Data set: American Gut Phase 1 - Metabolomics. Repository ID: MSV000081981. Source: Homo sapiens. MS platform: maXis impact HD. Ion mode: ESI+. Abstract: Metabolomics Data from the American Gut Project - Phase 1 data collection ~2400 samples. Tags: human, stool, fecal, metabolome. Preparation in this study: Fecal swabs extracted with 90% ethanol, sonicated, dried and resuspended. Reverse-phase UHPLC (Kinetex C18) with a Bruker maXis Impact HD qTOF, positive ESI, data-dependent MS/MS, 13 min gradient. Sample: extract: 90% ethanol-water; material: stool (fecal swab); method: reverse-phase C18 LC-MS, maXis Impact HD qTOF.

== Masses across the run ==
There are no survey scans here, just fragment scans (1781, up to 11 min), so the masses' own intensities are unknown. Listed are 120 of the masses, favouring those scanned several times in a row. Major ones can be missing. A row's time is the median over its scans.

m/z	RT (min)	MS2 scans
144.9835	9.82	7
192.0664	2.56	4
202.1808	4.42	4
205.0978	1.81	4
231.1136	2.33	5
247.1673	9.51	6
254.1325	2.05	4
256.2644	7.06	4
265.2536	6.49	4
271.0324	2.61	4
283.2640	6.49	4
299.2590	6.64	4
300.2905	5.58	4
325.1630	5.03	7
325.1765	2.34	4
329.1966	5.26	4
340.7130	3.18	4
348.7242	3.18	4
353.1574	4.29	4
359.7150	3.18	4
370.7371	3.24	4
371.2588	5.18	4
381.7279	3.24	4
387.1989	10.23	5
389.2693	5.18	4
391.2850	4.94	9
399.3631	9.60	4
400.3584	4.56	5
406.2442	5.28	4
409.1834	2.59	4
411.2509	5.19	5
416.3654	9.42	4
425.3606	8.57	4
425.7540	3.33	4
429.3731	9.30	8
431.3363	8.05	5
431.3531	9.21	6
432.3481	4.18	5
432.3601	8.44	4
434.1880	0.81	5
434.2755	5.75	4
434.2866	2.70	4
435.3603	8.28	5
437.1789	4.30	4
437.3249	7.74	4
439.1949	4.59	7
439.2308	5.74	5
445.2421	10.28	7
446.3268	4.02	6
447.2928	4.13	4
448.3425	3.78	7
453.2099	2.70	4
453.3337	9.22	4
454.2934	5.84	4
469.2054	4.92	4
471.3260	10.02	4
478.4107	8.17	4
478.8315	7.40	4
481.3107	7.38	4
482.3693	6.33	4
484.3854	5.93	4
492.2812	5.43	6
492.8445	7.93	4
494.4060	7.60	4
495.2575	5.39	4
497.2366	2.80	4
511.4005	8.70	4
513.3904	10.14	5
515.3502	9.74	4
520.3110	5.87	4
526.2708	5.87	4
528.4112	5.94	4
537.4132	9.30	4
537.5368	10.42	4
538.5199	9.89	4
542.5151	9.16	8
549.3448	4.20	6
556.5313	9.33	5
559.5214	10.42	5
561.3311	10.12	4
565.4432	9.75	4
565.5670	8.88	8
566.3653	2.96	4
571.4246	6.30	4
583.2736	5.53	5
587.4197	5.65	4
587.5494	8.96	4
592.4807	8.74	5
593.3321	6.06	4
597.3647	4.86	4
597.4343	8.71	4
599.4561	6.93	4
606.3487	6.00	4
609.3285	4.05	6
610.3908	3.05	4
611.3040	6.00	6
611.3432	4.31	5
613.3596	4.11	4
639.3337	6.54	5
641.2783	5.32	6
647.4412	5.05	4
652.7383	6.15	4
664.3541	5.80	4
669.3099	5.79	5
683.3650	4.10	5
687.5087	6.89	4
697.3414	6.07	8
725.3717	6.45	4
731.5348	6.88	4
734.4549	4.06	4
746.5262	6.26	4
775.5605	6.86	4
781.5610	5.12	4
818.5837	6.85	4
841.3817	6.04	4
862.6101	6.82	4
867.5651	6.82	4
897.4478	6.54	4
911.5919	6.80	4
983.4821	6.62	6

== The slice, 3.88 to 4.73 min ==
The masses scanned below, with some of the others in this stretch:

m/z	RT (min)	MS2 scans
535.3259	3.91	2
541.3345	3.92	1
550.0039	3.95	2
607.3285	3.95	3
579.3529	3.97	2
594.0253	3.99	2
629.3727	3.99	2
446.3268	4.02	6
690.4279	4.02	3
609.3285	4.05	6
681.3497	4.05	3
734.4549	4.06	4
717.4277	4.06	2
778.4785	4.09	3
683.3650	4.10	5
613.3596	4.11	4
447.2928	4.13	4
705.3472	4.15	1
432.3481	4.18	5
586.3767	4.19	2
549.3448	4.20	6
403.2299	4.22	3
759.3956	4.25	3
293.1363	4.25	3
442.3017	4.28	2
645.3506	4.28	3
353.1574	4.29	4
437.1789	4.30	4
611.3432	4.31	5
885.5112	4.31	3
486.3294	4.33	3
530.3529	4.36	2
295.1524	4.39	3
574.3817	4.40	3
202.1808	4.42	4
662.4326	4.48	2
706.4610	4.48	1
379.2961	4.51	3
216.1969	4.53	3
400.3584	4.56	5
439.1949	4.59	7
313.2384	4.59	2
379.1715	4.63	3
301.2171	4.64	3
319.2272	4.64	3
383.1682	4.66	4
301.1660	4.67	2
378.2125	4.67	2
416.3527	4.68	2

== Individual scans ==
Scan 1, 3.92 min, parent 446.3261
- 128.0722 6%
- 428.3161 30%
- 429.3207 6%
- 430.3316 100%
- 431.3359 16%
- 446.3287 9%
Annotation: Ion formula C27H44NO4+; adduct and structure open.

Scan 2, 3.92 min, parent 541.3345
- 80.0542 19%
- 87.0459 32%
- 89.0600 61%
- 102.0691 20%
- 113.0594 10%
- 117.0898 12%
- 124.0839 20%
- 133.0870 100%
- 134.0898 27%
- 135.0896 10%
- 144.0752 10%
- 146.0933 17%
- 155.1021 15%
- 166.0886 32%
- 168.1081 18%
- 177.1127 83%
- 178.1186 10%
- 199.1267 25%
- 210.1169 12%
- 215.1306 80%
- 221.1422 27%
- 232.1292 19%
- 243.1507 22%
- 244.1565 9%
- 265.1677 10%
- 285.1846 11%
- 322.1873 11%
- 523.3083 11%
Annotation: Ion formula probably C27H50NaO9+. The call may need more than this one scan. Some main peaks are unassigned, so the spectrum may be mixed.

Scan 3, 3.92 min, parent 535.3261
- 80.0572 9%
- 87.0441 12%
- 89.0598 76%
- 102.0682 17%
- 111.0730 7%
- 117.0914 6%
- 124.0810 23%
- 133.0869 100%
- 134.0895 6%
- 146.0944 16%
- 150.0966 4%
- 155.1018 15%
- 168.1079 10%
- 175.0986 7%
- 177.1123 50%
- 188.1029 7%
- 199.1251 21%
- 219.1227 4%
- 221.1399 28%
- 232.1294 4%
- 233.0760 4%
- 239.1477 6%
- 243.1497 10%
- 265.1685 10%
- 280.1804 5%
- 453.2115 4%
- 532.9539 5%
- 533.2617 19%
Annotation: Small ions: 117.0914 C6H13O2+, 89.0598 C4H9O2+, 87.0441 C4H7O2+.

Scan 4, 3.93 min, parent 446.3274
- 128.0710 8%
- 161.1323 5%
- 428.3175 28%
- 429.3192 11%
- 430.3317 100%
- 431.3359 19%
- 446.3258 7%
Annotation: Ion formula C27H44NO4+; adduct and structure open.

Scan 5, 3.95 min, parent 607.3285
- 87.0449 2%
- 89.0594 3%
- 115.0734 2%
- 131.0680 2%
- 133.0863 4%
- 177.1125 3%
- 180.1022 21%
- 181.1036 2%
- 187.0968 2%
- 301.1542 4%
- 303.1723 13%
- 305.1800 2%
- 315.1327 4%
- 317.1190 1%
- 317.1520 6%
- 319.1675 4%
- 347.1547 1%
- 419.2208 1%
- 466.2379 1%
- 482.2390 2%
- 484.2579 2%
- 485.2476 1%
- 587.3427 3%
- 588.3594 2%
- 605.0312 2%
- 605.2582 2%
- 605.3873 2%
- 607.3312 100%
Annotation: Ion formula probably C29H51O13+. A better scan would help confirm this.

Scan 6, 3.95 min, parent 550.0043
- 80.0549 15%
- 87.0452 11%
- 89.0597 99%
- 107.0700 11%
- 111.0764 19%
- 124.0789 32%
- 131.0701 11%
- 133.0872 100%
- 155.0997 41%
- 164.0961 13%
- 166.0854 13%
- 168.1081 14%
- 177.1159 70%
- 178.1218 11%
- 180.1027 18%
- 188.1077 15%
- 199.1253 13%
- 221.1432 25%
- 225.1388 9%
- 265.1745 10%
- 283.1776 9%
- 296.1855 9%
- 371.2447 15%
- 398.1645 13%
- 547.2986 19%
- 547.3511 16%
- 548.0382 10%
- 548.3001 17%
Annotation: Small ions: 107.0700 C4H11O3+, 89.0597 C4H9O2+.

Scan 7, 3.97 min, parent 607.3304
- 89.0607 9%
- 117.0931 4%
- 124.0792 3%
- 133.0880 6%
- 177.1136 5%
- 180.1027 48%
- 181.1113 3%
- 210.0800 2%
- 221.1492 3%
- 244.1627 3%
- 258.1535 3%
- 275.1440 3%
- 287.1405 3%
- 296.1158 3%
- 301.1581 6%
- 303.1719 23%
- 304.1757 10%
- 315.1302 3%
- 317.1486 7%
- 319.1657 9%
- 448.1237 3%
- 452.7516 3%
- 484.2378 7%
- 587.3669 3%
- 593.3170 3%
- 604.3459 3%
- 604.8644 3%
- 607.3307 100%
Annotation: Ion formula probably C29H51O13+. A better scan would help confirm this.

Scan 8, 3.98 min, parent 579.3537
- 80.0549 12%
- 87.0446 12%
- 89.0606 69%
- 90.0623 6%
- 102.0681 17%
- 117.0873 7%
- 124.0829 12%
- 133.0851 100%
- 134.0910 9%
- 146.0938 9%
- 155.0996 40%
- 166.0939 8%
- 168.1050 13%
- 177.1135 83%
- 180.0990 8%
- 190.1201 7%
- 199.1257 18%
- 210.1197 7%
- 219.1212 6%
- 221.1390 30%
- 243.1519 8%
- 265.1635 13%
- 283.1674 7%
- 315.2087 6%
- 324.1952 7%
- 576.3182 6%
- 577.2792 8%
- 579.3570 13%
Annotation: Ion formula probably C32H51O9+. A better scan would help confirm this.

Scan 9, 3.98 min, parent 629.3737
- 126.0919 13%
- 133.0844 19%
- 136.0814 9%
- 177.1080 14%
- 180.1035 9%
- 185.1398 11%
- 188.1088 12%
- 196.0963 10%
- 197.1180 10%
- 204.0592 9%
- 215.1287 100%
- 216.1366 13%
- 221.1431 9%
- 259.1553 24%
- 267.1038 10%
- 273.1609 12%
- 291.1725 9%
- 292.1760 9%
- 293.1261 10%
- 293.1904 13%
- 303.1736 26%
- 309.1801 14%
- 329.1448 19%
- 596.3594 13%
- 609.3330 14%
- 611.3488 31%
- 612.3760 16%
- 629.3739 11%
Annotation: Ion formula probably C29H57O14+. A better scan would help confirm this.

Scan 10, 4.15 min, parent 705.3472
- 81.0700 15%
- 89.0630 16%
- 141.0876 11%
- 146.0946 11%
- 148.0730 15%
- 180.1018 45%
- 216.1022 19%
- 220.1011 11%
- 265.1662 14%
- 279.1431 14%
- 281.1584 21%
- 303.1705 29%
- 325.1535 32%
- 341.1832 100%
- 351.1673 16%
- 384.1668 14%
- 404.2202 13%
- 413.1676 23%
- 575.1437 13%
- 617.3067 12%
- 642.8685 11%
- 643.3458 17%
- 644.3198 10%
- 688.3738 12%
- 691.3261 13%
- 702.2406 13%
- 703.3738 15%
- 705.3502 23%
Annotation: Small ions: 81.0700 C6H9+.

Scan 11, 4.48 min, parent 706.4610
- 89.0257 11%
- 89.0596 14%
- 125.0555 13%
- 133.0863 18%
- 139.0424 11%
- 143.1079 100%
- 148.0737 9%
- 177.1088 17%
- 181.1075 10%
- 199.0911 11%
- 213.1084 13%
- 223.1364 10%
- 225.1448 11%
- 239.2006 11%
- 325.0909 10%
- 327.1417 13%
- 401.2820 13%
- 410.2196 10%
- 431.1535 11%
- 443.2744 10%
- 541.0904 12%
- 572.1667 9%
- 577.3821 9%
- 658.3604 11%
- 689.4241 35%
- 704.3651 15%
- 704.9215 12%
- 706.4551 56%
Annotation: Ion formula probably C32H68NO15+. A better scan would help confirm this.

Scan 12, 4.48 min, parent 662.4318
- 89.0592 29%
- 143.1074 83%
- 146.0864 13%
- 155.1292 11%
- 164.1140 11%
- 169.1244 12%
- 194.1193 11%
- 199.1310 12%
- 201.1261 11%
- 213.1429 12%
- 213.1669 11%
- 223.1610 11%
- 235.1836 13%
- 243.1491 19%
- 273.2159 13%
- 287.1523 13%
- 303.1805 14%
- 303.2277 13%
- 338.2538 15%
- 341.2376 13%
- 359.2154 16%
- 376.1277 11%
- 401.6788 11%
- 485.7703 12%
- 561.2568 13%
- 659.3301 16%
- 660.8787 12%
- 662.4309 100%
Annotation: Ion formula probably C30H64NO14+. A better scan would help confirm this.

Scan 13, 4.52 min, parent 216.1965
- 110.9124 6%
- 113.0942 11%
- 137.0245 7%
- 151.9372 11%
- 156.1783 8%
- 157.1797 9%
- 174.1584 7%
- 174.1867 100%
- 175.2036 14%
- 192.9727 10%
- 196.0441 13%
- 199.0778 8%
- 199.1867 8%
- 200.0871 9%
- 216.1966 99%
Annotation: Ion formula C12H26NO2+; adduct and structure open. A better scan would help confirm this.

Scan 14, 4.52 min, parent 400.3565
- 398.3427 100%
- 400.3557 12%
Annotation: Ion formula C27H46NO+; adduct and structure open. A better scan would help confirm this.

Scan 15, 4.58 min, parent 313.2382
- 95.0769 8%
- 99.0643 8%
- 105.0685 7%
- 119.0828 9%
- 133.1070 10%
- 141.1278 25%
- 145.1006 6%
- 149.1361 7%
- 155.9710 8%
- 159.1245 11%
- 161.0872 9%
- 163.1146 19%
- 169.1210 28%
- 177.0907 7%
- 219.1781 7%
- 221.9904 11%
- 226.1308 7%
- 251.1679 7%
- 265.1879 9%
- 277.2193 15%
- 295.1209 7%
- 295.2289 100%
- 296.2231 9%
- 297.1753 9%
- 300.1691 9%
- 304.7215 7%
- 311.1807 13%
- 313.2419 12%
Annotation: Ion formula C18H33O4+; adduct and structure open. A better scan would help confirm this.

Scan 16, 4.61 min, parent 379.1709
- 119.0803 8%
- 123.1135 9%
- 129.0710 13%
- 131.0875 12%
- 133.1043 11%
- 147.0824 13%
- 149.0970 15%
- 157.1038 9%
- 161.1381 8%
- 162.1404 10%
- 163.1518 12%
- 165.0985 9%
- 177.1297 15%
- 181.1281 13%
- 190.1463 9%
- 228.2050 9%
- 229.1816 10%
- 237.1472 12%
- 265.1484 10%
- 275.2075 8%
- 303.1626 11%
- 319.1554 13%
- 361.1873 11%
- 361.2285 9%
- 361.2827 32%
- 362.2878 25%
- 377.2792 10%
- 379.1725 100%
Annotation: Ion formula C18H28NaO7+; adduct and structure open. A better scan would help confirm this.

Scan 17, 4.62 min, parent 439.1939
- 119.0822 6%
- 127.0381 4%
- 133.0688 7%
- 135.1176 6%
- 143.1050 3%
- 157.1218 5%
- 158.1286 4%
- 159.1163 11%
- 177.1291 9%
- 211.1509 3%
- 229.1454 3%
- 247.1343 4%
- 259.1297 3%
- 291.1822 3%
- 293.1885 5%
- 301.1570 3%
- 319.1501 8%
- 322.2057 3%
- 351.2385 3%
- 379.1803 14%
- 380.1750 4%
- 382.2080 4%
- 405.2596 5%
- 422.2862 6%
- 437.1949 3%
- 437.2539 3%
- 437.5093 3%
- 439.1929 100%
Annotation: Ion formula probably C20H32NaO9+. A better scan would help confirm this.

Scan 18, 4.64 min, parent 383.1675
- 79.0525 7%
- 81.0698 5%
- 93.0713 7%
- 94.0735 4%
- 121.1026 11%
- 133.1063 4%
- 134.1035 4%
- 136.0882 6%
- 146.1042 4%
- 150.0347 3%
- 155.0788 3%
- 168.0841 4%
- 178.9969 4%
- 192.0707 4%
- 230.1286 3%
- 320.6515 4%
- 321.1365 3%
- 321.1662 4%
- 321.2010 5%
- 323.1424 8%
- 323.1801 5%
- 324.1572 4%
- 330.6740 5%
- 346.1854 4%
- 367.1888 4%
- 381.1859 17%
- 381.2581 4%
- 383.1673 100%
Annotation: Ion formula probably C17H28NaO8+.

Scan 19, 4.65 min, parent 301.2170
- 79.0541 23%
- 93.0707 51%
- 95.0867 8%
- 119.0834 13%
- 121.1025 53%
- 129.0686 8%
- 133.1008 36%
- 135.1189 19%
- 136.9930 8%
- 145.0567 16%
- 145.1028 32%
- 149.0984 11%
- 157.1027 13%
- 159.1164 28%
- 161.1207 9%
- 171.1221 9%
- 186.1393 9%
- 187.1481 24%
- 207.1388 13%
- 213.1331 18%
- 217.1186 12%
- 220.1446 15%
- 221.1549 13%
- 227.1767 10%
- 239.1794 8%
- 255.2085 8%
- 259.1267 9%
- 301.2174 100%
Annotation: Ion formula C20H29O2+; adduct and structure open.

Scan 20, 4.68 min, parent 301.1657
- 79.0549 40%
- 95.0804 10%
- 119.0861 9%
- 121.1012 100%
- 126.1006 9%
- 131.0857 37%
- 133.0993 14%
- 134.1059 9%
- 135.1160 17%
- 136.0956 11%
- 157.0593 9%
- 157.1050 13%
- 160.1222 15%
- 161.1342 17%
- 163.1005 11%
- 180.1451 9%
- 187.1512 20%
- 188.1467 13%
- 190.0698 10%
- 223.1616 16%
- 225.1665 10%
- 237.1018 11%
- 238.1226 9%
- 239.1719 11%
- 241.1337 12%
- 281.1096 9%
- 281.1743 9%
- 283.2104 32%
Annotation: Ion formula probably C15H25O6+. A better scan would help confirm this.

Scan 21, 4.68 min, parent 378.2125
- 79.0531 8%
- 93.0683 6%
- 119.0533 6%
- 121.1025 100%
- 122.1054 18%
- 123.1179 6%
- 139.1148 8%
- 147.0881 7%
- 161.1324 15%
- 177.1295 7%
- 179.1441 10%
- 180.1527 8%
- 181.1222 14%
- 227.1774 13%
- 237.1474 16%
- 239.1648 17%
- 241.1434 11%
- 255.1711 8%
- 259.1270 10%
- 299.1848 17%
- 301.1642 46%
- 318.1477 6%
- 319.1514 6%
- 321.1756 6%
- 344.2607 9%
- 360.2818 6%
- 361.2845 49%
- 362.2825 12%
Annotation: Ion formula C17H32NO8+; adduct and structure open. A better scan would help confirm this.

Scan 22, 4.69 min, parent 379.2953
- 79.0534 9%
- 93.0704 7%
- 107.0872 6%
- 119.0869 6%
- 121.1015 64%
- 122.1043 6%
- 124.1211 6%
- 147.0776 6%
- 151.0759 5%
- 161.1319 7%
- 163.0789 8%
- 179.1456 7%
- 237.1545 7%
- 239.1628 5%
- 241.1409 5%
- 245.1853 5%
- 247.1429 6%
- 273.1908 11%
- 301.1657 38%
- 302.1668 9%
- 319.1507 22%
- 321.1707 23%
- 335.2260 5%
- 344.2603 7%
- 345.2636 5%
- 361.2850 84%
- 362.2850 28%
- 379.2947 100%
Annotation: Ion formula probably C22H39N2O3+. Confidence 0.88.
Annotated peaks:
  m/z 379.2947 C22H39N2O3+ precursor
  m/z 361.2850 C22H37N2O2+ (H2O lost)
  m/z 245.1853 C12H25N2O3+ (C10H14 lost)
  m/z 239.1628 C14H23O3+ (C8H16N2 lost)
  m/z 161.1319 C12H17+
  m/z 151.0759 C9H11O2+
  m/z 121.1015 C9H13+
  m/z 93.0704 C7H9+
  m/z 79.0534 C6H7+

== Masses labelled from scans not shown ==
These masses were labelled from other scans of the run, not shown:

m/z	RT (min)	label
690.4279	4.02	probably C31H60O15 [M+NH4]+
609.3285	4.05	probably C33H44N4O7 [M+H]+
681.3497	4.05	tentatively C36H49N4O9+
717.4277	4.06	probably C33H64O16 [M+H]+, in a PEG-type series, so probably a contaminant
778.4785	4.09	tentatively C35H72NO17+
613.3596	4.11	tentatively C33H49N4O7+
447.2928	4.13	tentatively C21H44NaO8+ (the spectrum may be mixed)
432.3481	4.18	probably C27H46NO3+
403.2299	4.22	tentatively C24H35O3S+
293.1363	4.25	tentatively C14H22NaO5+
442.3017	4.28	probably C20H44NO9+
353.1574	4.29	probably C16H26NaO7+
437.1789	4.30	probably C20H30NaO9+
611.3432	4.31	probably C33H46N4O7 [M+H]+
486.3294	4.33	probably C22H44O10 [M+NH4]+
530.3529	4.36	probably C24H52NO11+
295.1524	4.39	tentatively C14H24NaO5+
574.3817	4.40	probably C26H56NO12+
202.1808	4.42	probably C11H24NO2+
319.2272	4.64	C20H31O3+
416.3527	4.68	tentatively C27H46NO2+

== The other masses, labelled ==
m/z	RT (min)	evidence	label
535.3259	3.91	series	likely a PEG-type polymer or detergent, one of a series 44.026 Da apart in neutral mass
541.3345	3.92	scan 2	tentatively C27H50NaO9+ (the spectrum may be mixed), in a PEG-type series, so probably a contaminant
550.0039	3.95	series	likely a PEG-type polymer or detergent, one of a series 44.026 Da apart in neutral mass
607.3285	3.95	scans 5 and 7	tentatively C29H51O13+
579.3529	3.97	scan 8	tentatively C32H51O9+, in a PEG-type series, so probably a contaminant
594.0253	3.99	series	likely a PEG-type polymer or detergent, one of a series 44.026 Da apart in neutral mass
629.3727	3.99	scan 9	tentatively C29H57O14+, in a PEG-type series, so probably a contaminant
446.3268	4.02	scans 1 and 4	probably C27H44NO4+
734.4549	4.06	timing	probably [M+NH4]+ of the molecule that gives 717.4277 (C33H64O16), in a PEG-type series, so probably a contaminant
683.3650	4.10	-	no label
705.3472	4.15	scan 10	no label
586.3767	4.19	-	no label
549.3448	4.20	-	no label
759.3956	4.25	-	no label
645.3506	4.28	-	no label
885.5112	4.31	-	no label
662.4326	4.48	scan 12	tentatively C30H64NO14+
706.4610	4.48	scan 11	tentatively C32H68NO15+
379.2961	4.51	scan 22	tentatively C22H39N2O3+
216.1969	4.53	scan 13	probably C12H26NO2+
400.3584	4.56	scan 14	probably C27H46NO+
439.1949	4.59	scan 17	tentatively C20H32NaO9+
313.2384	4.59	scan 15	probably C18H33O4+
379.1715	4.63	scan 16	probably C18H28NaO7+
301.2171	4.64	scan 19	probably C20H29O2+
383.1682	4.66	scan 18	tentatively C17H28NaO8+
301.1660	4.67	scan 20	tentatively C15H25O6+
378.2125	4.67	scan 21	probably C17H32NO8+

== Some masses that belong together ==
- At 4.06 min, 2 masses probably come from one molecule, C33H64O16, in a PEG-type series, so probably a contaminant: 717.4277 [M+H]+ and 734.4549 [M+NH4]+.